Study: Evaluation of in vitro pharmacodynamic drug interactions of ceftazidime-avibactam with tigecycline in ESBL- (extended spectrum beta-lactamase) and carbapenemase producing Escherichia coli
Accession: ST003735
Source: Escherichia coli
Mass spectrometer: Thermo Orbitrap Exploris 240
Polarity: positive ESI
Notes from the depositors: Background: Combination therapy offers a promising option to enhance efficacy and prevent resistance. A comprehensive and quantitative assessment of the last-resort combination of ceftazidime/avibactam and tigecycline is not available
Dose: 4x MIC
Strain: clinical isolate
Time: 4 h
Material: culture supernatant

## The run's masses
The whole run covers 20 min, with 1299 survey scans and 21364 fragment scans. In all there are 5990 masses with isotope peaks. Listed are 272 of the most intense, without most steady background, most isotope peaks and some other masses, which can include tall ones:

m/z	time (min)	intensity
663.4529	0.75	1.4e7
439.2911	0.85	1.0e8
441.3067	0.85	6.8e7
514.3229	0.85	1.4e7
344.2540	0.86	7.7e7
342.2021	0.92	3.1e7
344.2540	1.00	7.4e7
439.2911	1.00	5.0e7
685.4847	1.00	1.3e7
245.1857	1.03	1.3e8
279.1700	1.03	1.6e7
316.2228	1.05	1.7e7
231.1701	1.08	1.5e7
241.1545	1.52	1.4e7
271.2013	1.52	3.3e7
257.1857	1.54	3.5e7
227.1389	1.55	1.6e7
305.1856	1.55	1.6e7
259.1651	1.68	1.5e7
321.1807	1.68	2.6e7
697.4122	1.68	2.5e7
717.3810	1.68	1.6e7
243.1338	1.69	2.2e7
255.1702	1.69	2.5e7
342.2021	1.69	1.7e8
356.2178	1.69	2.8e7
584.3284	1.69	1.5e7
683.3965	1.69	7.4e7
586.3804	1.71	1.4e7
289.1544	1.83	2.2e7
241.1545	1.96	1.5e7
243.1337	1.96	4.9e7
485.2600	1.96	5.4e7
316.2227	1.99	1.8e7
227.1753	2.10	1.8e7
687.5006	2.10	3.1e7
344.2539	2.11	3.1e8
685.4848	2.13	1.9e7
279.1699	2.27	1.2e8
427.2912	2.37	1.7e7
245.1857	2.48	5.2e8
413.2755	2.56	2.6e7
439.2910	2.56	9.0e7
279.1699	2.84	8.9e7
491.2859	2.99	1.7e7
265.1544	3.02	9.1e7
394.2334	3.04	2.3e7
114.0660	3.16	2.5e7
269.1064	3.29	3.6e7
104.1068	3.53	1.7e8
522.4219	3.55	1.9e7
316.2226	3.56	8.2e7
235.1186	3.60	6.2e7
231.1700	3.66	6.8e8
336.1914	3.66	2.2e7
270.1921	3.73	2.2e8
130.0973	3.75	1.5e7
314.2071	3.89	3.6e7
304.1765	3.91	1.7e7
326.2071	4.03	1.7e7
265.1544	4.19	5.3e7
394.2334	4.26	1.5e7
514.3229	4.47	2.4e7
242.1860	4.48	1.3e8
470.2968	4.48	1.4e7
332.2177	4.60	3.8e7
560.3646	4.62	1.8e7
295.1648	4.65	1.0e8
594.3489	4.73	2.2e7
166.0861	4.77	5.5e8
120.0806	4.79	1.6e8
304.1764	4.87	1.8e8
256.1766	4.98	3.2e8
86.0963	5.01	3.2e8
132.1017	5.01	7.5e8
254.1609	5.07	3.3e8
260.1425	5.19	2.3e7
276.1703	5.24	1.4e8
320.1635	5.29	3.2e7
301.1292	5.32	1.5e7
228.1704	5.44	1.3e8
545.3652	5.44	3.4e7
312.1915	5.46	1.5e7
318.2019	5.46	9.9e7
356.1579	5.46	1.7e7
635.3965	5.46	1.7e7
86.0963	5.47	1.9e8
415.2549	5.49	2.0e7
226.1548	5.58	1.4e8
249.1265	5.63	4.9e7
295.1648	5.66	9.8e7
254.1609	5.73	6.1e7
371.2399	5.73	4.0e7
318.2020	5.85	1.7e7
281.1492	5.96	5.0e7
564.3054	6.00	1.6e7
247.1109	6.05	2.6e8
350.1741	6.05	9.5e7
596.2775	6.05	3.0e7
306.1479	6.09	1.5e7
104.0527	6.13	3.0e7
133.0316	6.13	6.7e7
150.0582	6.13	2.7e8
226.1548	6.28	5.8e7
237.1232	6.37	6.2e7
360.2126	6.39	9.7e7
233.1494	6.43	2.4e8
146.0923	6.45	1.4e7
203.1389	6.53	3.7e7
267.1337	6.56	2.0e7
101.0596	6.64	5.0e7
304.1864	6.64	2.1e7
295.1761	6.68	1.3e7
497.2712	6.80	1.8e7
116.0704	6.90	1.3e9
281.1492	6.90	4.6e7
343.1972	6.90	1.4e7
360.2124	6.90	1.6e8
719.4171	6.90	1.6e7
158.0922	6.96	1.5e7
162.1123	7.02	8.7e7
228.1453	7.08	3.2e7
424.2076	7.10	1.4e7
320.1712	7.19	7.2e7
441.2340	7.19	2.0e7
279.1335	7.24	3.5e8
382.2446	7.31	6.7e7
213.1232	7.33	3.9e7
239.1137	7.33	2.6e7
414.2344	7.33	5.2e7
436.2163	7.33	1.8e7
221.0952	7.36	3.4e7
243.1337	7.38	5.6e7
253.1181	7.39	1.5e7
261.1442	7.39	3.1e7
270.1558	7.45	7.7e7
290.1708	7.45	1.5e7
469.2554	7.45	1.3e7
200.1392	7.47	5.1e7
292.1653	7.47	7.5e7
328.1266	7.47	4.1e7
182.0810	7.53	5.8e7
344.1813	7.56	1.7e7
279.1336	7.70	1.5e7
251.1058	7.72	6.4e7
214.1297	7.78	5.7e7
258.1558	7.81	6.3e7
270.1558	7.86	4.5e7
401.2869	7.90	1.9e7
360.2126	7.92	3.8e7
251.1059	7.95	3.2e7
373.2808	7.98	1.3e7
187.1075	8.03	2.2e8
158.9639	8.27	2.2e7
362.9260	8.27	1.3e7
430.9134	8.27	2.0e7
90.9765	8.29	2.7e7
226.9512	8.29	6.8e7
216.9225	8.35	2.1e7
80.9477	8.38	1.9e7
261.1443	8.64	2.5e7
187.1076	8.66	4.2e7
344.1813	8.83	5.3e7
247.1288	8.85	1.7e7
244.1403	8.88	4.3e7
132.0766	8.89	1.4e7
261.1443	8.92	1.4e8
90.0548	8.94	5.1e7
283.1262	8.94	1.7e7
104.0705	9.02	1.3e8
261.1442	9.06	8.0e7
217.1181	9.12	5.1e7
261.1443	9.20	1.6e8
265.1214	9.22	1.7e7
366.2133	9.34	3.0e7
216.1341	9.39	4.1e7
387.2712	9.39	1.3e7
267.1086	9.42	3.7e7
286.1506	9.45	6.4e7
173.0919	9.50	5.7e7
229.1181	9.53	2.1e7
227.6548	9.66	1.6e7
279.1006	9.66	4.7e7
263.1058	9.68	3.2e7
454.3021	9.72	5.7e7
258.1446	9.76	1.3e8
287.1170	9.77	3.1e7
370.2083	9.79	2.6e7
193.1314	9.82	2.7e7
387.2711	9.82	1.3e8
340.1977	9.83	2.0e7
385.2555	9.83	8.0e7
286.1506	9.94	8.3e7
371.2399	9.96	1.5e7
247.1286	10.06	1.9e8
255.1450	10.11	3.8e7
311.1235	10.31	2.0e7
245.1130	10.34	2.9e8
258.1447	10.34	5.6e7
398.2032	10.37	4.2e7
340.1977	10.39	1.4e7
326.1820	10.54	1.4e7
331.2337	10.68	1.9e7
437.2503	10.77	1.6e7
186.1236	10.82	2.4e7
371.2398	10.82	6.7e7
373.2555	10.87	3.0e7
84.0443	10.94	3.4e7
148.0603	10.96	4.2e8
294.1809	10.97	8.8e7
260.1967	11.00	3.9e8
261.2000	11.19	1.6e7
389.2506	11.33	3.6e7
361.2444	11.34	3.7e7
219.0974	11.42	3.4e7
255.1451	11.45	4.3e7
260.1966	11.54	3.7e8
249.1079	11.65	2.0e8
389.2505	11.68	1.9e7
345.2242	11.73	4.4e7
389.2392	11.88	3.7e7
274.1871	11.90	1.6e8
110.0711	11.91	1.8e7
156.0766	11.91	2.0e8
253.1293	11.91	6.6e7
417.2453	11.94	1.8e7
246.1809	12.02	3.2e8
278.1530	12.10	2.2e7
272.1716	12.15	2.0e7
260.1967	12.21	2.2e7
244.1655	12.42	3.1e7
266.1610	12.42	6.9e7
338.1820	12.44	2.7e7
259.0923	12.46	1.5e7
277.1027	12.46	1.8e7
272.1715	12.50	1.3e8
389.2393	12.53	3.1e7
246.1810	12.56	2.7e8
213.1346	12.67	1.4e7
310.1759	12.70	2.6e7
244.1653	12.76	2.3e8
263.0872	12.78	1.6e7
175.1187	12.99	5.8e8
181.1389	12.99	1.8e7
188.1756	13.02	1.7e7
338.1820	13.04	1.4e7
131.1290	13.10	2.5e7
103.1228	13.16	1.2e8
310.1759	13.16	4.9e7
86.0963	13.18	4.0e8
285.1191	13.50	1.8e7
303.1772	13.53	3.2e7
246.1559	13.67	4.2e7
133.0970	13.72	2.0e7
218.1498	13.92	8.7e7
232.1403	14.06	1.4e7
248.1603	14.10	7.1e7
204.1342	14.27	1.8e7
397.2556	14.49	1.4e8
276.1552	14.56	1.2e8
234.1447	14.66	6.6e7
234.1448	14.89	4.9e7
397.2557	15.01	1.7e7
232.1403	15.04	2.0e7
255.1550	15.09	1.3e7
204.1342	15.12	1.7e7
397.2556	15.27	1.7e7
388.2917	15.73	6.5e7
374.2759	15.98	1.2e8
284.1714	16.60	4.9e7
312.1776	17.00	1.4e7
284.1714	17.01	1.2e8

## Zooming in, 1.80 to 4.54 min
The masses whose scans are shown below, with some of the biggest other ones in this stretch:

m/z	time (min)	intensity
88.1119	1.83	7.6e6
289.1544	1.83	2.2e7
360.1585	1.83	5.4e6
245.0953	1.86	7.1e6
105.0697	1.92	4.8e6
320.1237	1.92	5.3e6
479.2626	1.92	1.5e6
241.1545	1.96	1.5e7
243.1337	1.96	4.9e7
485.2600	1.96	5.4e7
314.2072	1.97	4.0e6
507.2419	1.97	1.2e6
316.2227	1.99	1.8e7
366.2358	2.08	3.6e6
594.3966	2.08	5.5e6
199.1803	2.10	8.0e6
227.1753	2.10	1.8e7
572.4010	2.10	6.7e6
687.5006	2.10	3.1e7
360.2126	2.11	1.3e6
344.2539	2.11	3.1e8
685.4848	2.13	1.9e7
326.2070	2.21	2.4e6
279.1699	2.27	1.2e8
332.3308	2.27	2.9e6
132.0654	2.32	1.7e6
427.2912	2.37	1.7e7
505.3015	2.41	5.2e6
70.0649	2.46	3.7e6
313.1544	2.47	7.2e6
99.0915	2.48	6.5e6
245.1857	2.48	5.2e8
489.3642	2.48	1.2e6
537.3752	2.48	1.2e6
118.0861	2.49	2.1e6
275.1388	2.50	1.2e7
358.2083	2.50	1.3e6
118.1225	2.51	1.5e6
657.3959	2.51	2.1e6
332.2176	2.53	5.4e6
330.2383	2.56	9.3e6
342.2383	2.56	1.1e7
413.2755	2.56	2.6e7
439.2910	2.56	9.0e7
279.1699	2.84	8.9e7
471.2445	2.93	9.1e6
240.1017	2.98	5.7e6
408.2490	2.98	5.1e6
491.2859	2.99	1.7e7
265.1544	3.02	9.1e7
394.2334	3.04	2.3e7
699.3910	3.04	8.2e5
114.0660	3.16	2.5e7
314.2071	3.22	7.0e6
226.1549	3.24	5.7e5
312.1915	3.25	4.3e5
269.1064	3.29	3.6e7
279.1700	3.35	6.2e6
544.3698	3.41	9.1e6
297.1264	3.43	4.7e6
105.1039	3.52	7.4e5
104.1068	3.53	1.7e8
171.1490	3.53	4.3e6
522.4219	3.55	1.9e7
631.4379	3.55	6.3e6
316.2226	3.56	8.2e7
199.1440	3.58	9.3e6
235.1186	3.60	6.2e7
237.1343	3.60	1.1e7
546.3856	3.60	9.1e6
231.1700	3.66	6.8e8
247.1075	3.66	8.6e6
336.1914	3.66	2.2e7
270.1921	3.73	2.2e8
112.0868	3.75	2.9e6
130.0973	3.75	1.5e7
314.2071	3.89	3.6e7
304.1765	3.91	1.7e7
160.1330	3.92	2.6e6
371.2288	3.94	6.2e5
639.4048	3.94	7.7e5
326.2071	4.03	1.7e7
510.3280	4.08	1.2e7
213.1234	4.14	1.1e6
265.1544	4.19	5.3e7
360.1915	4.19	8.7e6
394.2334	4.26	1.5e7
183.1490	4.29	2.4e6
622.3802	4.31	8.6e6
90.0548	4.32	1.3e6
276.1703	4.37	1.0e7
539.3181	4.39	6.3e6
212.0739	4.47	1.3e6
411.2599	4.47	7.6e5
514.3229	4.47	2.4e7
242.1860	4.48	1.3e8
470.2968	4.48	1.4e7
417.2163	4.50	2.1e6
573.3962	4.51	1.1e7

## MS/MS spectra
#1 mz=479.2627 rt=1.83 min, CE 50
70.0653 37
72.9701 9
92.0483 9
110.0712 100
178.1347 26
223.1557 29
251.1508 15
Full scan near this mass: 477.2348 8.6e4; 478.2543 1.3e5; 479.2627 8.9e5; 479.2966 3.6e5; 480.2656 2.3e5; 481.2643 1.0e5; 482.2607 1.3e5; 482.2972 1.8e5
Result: Ion C22H40KN4O5+, likely [M+K]+ of C22H40N4O5; structure open. This ion alone may not settle the call.
Fragment ions:
70.0653 C4H8N+
110.0712 C5H8N3+
223.1557 C11H19N4O+
251.1508 C12H19N4O2+

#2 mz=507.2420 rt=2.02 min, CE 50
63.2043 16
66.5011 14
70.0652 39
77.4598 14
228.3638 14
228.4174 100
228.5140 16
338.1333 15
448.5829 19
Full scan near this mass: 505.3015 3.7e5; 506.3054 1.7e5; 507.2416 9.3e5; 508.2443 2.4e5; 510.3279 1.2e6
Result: Composition C22H36N4NaO8+; not identified further. This ion alone may not settle the call. Some main peaks are unassigned, so the spectrum may be mixed.

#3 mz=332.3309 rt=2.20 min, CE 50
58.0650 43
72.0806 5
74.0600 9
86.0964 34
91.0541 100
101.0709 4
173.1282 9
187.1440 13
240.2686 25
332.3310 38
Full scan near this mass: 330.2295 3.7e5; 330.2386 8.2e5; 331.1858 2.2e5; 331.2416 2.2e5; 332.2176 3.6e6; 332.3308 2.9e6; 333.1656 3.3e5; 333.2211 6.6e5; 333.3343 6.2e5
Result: [M]+ of C23H42N: Benzyl-dimethyl-tetradecylammonium, CCCCCCCCCCCCCC[N+](C)(C)Cc1ccccc1, or an isomer much like it. Likely class: Benzene and substituted derivatives.
Fragment ions:
58.0650 C3H8N+
72.0806 C4H10N+
86.0964 C5H12N+
91.0541 C7H7+
240.2686 C16H34N+ (loss of C7H8)
332.3310 precursor

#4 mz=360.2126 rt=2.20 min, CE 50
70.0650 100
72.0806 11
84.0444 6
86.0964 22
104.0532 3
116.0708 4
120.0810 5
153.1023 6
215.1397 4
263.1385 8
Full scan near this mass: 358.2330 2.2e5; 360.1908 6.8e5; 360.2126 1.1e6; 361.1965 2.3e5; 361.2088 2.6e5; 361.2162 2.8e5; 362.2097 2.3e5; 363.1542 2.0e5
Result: Ion C16H30N3O6+, likely [M+H]+ of C16H29N3O6; structure open.
Fragment ions:
70.0650 C4H8N+
72.0806 C4H10N+
84.0444 C4H6NO+
86.0964 C5H12N+
120.0810 C8H10N+
153.1023 C8H13N2O+
263.1385 C14H19N2O3+

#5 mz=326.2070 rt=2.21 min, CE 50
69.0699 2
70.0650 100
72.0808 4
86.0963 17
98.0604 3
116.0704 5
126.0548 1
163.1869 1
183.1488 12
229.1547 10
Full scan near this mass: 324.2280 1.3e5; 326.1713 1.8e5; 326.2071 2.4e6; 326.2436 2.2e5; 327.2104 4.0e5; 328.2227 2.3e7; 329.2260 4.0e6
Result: Ion C16H28N3O4+, likely [M+H]+ of C16H27N3O4; structure open.
Candidates for C16H27N3O4 [M+H]+, with the chance of each:
Pro-Ile-Pro, CCC(C)C(NC(=O)C1CCCN1)C(=O)N1CCCC1C(=O)O 0.16
Ile-Pro-Pro, CCC(C)C(N)C(=O)N1CCCC1C(=O)N1CCCC1C(=O)O 0.08
Pro-Leu-Pro, CC(C)CC(NC(=O)C1CCCN1)C(=O)N1CCCC1C(=O)O 0.07
other 0.69
Fragment ions:
70.0650 C4H8N+
72.0808 C4H10N+
86.0963 C5H12N+
116.0704 C5H10NO2+
183.1488 C10H19N2O+ (loss of C6H9NO3)
229.1547 C11H21N2O3+ (loss of C5H7NO)

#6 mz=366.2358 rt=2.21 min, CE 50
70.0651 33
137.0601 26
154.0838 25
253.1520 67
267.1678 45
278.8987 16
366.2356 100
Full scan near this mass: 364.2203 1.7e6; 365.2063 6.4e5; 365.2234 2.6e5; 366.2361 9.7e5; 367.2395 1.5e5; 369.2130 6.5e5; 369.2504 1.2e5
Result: Ion C17H33N3NaO4+, likely [M+Na]+ of C17H33N3O4; structure open.
Fragment ions:
70.0651 C4H8N+
137.0601 C8H9O2+
154.0838 C6H13NNaO2+
253.1520 C11H22N2NaO3+ (loss of C6H11NO)
267.1678 C12H24N2NaO3+ (loss of C5H9NO)
366.2356 precursor

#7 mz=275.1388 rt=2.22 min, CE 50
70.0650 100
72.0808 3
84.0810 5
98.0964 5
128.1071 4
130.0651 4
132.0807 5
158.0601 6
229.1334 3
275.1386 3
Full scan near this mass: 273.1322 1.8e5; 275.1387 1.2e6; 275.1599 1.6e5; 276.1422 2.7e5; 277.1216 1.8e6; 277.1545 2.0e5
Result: Ion C15H19N2O3+, likely [M+H]+ of C15H18N2O3; structure open.
Fragment ions:
70.0650 C4H8N+
84.0810 C5H10N+ (loss of C10H9NO3)
98.0964 C6H12N+ (loss of C9H7NO3)
128.1071 C7H14NO+ (loss of C8H5NO2)
132.0807 C9H10N+ (loss of C6H9NO3)
158.0601 C10H8NO+ (loss of C5H11NO2)
275.1386 precursor

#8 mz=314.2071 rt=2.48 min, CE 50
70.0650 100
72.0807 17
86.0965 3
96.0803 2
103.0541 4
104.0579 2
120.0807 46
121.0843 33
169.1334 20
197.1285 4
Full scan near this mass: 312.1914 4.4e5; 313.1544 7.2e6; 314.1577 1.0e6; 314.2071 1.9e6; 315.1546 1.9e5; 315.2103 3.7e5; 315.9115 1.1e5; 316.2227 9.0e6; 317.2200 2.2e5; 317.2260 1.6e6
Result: [M+H]+ of C15H27N3O4; a weak lead is Pro-Val-Val, CC(C)C(NC(=O)C(NC(=O)C1CCCN1)C(C)C)C(=O)O or something close to it.
Fragment ions:
70.0650 C4H8N+
72.0807 C4H10N+
120.0807 C8H10N+ (loss of C7H18N2O4)
169.1334 C9H17N2O+ (loss of C6H11NO3)

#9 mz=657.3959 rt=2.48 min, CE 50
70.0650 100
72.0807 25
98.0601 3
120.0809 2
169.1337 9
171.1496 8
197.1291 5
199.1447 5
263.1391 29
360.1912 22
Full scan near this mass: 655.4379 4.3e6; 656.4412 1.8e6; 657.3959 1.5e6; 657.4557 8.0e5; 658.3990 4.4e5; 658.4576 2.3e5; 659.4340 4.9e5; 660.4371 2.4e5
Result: [M+H]+ of C34H52N6O7; a weak lead is CC(C)C(N)C(=O)NC(C(=O)NC(C(=O)N1CCCC1C(=O)N1CCCC1C(=O)NC(Cc1ccccc1)C(=O)O)C(C)C)C(C)C or something close to it. Likely class: Polypeptides.
Fragment ions:
70.0650 C4H8N+
72.0807 C4H10N+
169.1337 C9H17N2O+
171.1496 C9H19N2O+
197.1291 C10H17N2O2+
199.1447 C10H19N2O2+
263.1391 C14H19N2O3+
360.1912 C19H26N3O4+

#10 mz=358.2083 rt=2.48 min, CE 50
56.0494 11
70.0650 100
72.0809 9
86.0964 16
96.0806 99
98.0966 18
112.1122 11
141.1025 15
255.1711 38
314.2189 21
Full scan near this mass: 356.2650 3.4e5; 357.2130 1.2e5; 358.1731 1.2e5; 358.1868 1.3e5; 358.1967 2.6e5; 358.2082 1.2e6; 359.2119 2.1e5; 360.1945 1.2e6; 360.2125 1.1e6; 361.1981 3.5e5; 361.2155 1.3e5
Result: Tentative composition C15H28N5O5+. This spectrum alone may not be enough to confirm it.
Fragment ions:
56.0494 C3H6N+
70.0650 C4H8N+
72.0809 C4H10N+
86.0964 C5H12N+
96.0806 C6H10N+
98.0966 C6H12N+
112.1122 C7H14N+
141.1025 C7H13N2O+
255.1711 C13H23N2O3+ (loss of C2H5N3O2)
314.2189 C14H28N5O3+ (loss of CO2)

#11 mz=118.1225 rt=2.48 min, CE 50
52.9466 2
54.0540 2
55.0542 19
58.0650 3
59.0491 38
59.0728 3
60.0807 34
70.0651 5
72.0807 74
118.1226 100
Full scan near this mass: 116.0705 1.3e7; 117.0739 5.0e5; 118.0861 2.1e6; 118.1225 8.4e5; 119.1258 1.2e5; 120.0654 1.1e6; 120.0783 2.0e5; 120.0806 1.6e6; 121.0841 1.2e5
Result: Ion C6H16NO+, likely [M]+ of C6H16NO; structure open. Likely class: Organonitrogen compounds. The spectrum may be mixed.
Candidates for C6H16NO [M]+, with the chance of each:
2-methylcholine, CC(O)C[N+](C)(C)C 0.44
3-hydroxypropyl(trimethyl)azanium, C[N+](C)(C)CCCO 0.26
other 0.30
Fragment ions:
55.0542 C4H7+
59.0491 C3H7O+ (loss of C3H9N)
60.0807 C3H10N+ (loss of C3H6O)
70.0651 C4H8N+
72.0807 C4H10N+ (loss of C2H6O)
118.1226 precursor

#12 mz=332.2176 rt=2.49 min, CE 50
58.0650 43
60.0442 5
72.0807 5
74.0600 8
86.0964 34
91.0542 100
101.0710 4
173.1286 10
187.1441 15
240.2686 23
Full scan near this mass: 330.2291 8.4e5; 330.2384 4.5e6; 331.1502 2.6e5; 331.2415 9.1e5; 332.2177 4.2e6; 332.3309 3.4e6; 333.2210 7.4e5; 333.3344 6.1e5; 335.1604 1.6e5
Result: Ion C15H30N3O5+, likely [M+H]+ of C15H29N3O5; structure open.
Candidates for C15H29N3O5 [M+H]+, with the chance of each:
Ile-Thr-Val, CCC(C)C(N)C(=O)NC(C(=O)NC(C(=O)O)C(C)C)C(C)O 0.50
Leu-Thr-Val, CC(C)CC(N)C(=O)NC(C(=O)NC(C(=O)O)C(C)C)C(C)O 0.08
other 0.42
Fragment ions:
58.0650 C3H8N+
60.0442 C2H6NO+
72.0807 C4H10N+
74.0600 C3H8NO+
86.0964 C5H12N+
91.0542 C7H7+
173.1286 C8H17N2O2+ (loss of C7H13NO3)
187.1441 C9H19N2O2+ (loss of C6H11NO3)

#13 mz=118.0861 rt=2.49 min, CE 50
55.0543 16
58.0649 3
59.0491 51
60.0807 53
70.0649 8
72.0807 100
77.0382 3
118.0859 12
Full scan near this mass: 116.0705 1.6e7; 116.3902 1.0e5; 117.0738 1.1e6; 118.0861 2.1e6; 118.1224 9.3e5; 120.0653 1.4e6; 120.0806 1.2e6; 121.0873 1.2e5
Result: Composition C5H12NO2+; not identified further.
Fragment ions:
55.0543 C4H7+ (loss of CH5NO2)
59.0491 C3H7O+ (loss of C2H5NO)
60.0807 C3H10N+ (loss of C2H2O2)
70.0649 C4H8N+ (loss of CH4O2)
72.0807 C4H10N+ (loss of CH2O2)
118.0859 precursor

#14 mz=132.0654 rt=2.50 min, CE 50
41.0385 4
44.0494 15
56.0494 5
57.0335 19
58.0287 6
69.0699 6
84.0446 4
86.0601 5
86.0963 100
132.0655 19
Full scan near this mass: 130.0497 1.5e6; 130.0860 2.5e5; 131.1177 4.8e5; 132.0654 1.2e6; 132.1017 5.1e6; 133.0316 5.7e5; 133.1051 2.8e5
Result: Composition C5H10NO3+; not identified further. Some main peaks are unassigned, so the spectrum may be mixed. The spectrum may be mixed.

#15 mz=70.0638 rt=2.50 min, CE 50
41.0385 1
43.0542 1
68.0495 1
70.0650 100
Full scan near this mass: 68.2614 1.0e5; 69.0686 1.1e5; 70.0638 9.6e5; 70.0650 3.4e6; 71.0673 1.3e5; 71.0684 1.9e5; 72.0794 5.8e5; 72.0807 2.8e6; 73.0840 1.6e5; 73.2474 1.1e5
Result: Tentative composition C4H8N+.
Fragment ions:
41.0385 C3H5+ (loss of CH3N)
43.0542 C3H7+ (loss of HCN)
70.0650 precursor

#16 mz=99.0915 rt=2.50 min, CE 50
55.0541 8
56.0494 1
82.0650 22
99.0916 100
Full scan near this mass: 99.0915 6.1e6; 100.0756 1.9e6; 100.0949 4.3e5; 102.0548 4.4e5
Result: Composition C5H11N2+; not identified further. Likely class: Organonitrogen compounds.
Candidates for C5H10N2 [M+H]+, with the chance of each:
5-aminopentanenitrile, N#CCCCCN 0.44
other 0.56
Fragment ions:
55.0541 C4H7+ (loss of CH4N2)
82.0650 C5H8N+ (loss of NH3)
99.0916 precursor

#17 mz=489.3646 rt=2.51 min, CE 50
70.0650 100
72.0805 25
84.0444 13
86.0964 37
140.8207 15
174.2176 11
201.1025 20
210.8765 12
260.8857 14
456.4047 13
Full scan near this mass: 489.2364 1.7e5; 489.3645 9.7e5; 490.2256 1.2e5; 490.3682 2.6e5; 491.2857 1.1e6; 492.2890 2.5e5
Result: Tentative composition C24H49N4O6+. This ion alone may not settle the call.
Fragment ions:
70.0650 C4H8N+
72.0805 C4H10N+
84.0444 C4H6NO+
86.0964 C5H12N+
201.1025 C12H13N2O+

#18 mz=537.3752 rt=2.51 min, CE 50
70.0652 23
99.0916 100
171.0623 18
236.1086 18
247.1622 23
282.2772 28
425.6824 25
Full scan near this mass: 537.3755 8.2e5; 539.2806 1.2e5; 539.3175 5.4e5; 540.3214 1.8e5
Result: Low-mass fragments fit 99.0916 C5H11N2+, 70.0652 C4H8N+. Possible markers: 70.0652 (proline immonium).

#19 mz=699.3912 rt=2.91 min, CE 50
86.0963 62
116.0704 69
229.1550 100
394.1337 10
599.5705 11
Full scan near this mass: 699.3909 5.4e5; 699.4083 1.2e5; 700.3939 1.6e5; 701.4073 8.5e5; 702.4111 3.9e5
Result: Low-mass fragments fit 116.0704 C5H10NO2+, 86.0963 C5H12N+. Possible markers: 86.0963 (leucine or isoleucine immonium). Formula candidates: C41H52FN4O5+, score 0.47; C31H59N2O15+, score 0.11.

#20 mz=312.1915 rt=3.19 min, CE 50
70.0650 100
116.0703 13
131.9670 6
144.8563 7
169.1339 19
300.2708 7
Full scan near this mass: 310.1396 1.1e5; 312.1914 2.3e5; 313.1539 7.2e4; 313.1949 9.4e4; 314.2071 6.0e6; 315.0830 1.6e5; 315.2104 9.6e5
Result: Low-mass fragments fit 169.1339 C9H17N2O+, 116.0703 C5H10NO2+, 70.0650 C4H8N+. Possible markers: 70.0650 (proline immonium).

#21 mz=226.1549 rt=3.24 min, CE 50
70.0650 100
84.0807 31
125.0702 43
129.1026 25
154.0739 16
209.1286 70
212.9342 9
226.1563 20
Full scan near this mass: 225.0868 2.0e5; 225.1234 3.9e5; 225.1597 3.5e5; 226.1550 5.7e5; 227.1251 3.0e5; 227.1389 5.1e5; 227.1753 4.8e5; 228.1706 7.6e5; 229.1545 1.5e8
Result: Ion C11H20N3O2+, likely [M+H]+ of C11H19N3O2; structure open. Likely class: Carboxylic acids and derivatives.
Fragment ions:
70.0650 C4H8N+ (loss of C7H12N2O2)
84.0807 C5H10N+ (loss of C6H10N2O2)
125.0702 C6H9N2O+ (loss of C5H11NO)
129.1026 C6H13N2O+ (loss of C5H7NO)
154.0739 C7H10N2O2+•
209.1286 C11H17N2O2+ (loss of NH3)
226.1563 precursor

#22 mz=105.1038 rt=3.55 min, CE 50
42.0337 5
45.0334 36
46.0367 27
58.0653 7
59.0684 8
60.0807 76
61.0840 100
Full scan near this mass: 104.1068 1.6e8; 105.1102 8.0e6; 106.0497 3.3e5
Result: Low-mass fragments fit 60.0807 C3H10N+, 58.0653 C3H8N+, 45.0334 C2H5O+. The spectrum may be mixed.

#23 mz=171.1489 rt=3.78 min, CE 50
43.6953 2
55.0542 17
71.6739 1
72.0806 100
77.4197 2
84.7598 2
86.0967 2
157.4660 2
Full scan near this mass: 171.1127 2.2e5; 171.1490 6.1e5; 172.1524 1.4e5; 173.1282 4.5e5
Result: Ion C9H19N2O+, likely [M+H]+ of C9H18N2O; structure open. Likely class: Carboxylic acids and derivatives.
Candidates for C9H18N2O [M+H]+, with the chance of each:
CC(C)C(N)C(=O)N1CCCC1 0.27
other 0.73
Fragment ions:
55.0542 C4H7+ (loss of C5H12N2O)
72.0806 C4H10N+ (loss of C5H9NO)

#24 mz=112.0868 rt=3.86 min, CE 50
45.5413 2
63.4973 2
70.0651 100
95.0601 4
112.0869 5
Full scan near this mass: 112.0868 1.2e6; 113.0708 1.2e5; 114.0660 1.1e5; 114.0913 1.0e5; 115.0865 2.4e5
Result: Composition C5H10N3+; not identified further. Possibly formed in the source.
Fragment ions:
70.0651 C4H8N+ (loss of CH2N2)
112.0869 precursor

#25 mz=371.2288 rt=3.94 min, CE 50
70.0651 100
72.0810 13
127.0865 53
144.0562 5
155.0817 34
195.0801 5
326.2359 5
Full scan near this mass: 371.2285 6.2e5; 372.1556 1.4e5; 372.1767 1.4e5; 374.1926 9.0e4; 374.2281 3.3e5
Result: Ion C17H31N4O5+, likely [M+H]+ of C17H30N4O5; structure open. Likely class: Polypeptides.
Candidates for C17H30N4O5 [M+H]+, with the chance of each:
CC(C)C(NC(=O)C(NC(=O)C1CCCN1C(=O)CN)C(C)C)C(=O)O (in silico) 0.22
other 0.78
Fragment ions:
70.0651 C4H8N+
72.0810 C4H10N+
127.0865 C6H11N2O+
144.0562 C8H6N3+
155.0817 C7H11N2O2+
195.0801 C14H11O+

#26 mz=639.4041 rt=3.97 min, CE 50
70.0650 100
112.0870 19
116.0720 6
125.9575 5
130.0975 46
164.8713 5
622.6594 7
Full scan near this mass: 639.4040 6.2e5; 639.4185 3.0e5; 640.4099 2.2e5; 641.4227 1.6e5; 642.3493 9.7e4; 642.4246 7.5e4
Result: Low-mass fragments fit 130.0975 C5H12N3O+, 112.0870 C5H10N3+, 70.0650 C4H8N+. Possible markers: 70.0650 (proline immonium).

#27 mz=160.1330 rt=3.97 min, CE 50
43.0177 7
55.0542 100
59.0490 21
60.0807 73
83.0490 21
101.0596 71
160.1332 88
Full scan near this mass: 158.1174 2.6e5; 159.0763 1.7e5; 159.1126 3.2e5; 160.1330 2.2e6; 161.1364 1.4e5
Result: Composition C8H18NO2+; not identified further.
Fragment ions:
43.0177 C2H3O+ (loss of C6H15NO)
55.0542 C4H7+ (loss of C4H11NO2)
59.0490 C3H7O+ (loss of C5H11NO)
60.0807 C3H10N+ (loss of C5H8O2)
83.0490 C5H7O+
101.0596 C5H9O2+ (loss of C3H9N)
160.1332 precursor

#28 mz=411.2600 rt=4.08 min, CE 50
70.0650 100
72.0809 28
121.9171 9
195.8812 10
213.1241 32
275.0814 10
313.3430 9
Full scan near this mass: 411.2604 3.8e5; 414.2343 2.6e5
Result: [M+H]+ of C20H34N4O5; a weak lead is CC(C)C(N)C(=O)NC(C(=O)N1CCCC1C(=O)N1CCCC1C(=O)O)C(C)C or something close to it. Likely class: Polypeptides.
Candidates for C20H34N4O5 [M+H]+, with the chance of each:
CC(C)C(N)C(=O)NC(C(=O)N1CCCC1C(=O)N1CCCC1C(=O)O)C(C)C 0.47
other 0.53
Fragment ions:
70.0650 C4H8N+
72.0809 C4H10N+
213.1241 C10H17N2O3+ (loss of C10H18N2O2)

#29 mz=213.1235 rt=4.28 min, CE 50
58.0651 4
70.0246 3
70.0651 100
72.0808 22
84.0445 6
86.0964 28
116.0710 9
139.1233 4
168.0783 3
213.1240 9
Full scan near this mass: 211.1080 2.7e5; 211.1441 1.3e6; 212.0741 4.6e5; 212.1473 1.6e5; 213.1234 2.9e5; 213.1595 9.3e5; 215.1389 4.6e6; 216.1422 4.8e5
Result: Composition C10H17N2O3+; not identified further. Likely class: Carboxylic acids and derivatives. Possibly formed in the source.
Fragment ions:
58.0651 C3H8N+ (loss of C7H9NO3)
70.0651 C4H8N+ (loss of C6H9NO3)
72.0808 C4H10N+ (loss of C6H7NO3)
84.0445 C4H6NO+ (loss of C6H11NO2)
86.0964 C5H12N+ (loss of C5H5NO3)
116.0710 C5H10NO2+ (loss of C5H7NO)
139.1233 C8H15N2+ (loss of C2H2O3)
213.1240 precursor

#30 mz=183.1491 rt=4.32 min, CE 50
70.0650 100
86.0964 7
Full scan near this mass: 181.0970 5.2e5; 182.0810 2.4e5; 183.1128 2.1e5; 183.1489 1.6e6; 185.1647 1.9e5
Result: Composition C10H19N2O+; not identified further. Likely class: Carboxylic acids and derivatives.
Fragment ions:
70.0650 C4H8N+ (loss of C6H11NO)
86.0964 C5H12N+ (loss of C5H7NO)

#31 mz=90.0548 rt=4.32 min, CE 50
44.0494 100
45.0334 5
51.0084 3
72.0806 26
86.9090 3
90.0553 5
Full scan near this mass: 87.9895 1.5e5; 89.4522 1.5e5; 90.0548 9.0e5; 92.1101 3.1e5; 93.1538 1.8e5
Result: Composition C3H8NO2+; not identified further. Likely class: Carboxylic acids and derivatives. Possibly formed in the source.
Fragment ions:
44.0494 C2H6N+ (loss of CH2O2)
45.0334 C2H5O+ (loss of CH3NO)
90.0553 precursor

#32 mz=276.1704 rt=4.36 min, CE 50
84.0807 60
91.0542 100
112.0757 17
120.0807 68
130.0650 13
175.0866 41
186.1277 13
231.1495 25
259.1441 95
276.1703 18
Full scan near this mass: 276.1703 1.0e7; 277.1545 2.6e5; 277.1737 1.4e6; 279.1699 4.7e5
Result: Composition C15H22N3O2+; not identified further. Likely class: Carboxylic acids and derivatives.
Fragment ions:
84.0807 C5H10N+ (loss of C10H12N2O2)
91.0542 C7H7+ (loss of C8H15N3O2)
112.0757 C6H10NO+ (loss of C9H12N2O)
120.0807 C8H10N+ (loss of C7H12N2O2)
130.0650 C9H8N+ (loss of C6H14N2O2)
175.0866 C10H11N2O+ (loss of C5H11NO)
186.1277 C13H16N+ (loss of C2H6N2O2)
231.1495 C14H19N2O+ (loss of CH3NO)
259.1441 C15H19N2O2+ (loss of NH3)
276.1703 precursor

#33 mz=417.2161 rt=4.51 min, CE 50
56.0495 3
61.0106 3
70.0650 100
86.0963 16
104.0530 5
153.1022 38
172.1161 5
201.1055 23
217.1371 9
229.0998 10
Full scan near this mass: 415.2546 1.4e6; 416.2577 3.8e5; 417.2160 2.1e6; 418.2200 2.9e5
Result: Ion C18H33N4O5S+, likely [M+H]+ of C18H32N4O5S; structure open. Likely class: Polypeptides.
Fragment ions:
70.0650 C4H8N+
86.0963 C5H12N+
104.0530 C4H10NS+
153.1022 C8H13N2O+
172.1161 C9H18NS+
201.1055 C9H17N2OS+
217.1371 C10H21N2OS+
229.0998 C10H17N2O2S+ (loss of C8H16N2O3)

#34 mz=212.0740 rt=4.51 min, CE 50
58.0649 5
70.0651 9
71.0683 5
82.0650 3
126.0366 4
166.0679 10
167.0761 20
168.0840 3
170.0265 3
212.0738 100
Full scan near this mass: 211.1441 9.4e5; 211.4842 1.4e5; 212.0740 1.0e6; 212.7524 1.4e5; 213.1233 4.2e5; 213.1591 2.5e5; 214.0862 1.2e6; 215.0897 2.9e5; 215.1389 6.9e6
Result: Losses from the precursor: C3H6 to 170.0265, CO2 to 168.0840, CH2O2 to 166.0679. Low-mass fragments fit 82.0650 C5H8N+, 70.0651 C4H8N+, 58.0649 C3H8N+. Possible markers: 70.0651 (proline immonium).

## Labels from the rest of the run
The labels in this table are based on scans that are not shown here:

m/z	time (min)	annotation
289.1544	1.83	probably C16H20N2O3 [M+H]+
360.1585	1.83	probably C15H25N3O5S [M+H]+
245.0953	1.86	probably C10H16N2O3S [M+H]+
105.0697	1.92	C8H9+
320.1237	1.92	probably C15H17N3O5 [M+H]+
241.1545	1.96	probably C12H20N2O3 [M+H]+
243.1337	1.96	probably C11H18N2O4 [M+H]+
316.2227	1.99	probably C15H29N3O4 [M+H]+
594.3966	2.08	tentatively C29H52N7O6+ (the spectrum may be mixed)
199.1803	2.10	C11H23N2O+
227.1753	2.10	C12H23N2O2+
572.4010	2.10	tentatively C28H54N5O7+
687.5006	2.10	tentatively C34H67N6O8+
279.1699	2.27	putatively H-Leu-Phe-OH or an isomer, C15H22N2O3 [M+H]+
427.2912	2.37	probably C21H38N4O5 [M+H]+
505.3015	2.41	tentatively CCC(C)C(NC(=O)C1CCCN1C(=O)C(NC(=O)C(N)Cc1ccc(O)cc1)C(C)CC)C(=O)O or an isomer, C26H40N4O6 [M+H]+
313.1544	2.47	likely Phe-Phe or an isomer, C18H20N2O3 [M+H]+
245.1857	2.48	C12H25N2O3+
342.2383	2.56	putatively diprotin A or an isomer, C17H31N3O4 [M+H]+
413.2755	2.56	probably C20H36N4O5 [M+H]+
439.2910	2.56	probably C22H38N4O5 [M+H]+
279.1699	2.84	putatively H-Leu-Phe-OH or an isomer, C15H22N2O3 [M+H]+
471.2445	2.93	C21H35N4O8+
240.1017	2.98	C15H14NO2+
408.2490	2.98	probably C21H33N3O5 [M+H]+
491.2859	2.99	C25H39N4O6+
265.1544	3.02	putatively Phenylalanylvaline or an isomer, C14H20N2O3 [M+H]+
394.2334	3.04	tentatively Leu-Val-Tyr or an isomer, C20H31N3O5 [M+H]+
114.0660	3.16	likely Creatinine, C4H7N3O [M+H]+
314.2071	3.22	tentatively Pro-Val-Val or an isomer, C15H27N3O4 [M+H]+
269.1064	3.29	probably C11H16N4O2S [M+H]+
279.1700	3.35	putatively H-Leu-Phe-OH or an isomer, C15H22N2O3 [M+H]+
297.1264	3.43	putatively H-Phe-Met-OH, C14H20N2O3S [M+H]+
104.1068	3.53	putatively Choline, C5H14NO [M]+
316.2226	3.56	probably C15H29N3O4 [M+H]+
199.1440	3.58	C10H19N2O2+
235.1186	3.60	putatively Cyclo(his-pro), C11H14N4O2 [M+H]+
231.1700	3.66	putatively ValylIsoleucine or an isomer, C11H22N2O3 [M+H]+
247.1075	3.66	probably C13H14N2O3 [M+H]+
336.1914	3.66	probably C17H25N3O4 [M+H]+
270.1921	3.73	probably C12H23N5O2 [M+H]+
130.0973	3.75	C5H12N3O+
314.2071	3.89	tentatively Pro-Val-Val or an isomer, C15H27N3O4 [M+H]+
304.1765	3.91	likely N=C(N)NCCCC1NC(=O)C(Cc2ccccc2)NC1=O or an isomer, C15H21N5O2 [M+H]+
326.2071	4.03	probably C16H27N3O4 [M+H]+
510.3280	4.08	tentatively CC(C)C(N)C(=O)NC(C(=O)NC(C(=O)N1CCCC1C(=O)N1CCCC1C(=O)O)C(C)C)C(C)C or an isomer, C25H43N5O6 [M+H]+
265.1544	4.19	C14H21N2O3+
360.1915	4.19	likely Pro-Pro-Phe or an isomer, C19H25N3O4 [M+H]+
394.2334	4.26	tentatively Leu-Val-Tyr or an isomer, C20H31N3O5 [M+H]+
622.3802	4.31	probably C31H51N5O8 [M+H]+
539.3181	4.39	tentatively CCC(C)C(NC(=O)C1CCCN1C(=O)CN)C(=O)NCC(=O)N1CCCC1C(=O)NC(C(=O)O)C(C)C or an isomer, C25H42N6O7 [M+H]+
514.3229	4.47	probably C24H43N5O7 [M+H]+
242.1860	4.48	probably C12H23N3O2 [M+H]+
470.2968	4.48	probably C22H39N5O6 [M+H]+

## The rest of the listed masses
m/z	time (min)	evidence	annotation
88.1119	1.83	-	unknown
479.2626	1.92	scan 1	probably C22H40N4O5 [M+K]+
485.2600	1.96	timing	probably [2M+H]+ of the molecule that gives 243.1337 (C11H18N2O4)
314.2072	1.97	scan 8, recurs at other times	tentatively Pro-Val-Val or an isomer, C15H27N3O4 [M+H]+ (perhaps background, or a peak's tail)
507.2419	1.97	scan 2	probably C22H36N4NaO8+ (the spectrum may be mixed)
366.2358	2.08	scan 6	probably C17H33N3O4 [M+Na]+
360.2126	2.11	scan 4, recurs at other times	probably C16H29N3O6 [M+H]+ (perhaps background, or a peak's tail)
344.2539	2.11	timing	probably [M+H]+ of the molecule that gives 366.2358 (C17H33N3O4)
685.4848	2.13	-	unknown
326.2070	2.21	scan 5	probably C16H27N3O4 [M+H]+
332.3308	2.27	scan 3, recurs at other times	Benzyl-dimethyl-tetradecylammonium or an isomer, C23H42N [M]+, usually a lab contaminant (perhaps background, or a peak's tail)
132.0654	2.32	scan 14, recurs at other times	probably C5H10NO3+ (the spectrum may be mixed) (perhaps background, or a peak's tail)
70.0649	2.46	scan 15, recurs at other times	tentatively C4H8N+ (perhaps background, or a peak's tail)
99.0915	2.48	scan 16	C5H11N2+
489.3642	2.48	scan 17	tentatively C24H49N4O6+
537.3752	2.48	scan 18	unknown
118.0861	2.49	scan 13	C5H12NO2+
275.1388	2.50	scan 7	probably C15H18N2O3 [M+H]+
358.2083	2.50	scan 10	tentatively C15H28N5O5+
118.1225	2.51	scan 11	probably C6H16NO [M]+ (the spectrum may be mixed)
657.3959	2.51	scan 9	tentatively CC(C)C(N)C(=O)NC(C(=O)NC(C(=O)N1CCCC1C(=O)N1CCCC1C(=O)NC(Cc1ccccc1)C(=O)O)C(C)C)C(C)C or an isomer, C34H52N6O7 [M+H]+
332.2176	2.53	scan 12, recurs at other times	probably C15H29N3O5 [M+H]+ (perhaps background, or a peak's tail)
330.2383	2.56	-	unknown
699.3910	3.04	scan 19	unknown
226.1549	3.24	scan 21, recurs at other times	probably C11H19N3O2 [M+H]+ (perhaps background, or a peak's tail)
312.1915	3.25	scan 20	unknown
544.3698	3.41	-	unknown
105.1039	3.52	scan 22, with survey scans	probably an isotope peak of 104.1068
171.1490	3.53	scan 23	probably C9H18N2O [M+H]+
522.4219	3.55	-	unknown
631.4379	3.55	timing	probably [2M+H]+ of the molecule that gives 316.2226 (C15H29N3O4)
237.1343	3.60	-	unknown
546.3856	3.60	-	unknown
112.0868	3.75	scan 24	C5H10N3+
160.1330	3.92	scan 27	C8H18NO2+
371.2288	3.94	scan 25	probably C17H30N4O5 [M+H]+
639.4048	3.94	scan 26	unknown
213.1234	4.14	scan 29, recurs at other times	C10H17N2O3+ (perhaps background, or a peak's tail)
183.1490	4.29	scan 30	C10H19N2O+
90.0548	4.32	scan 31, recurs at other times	C3H8NO2+ (perhaps background, or a peak's tail)
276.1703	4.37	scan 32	C15H22N3O2+
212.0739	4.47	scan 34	unknown
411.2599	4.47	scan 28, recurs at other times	tentatively CC(C)C(N)C(=O)NC(C(=O)N1CCCC1C(=O)N1CCCC1C(=O)O)C(C)C or an isomer, C20H34N4O5 [M+H]+ (perhaps background, or a peak's tail)
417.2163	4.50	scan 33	probably C18H32N4O5S [M+H]+
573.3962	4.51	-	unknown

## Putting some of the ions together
- At 1.96 min, 2 masses probably come from one molecule, C11H18N2O4: 243.1337 [M+H]+ and 485.2600 [2M+H]+.
- At 2.08 min, 2 masses probably come from one molecule, C17H33N3O4: 366.2358 [M+Na]+ and 344.2539 [M+H]+.
- At 3.56 min, 2 masses probably come from one molecule, C15H29N3O4: 316.2226 [M+H]+ and 631.4379 [2M+H]+.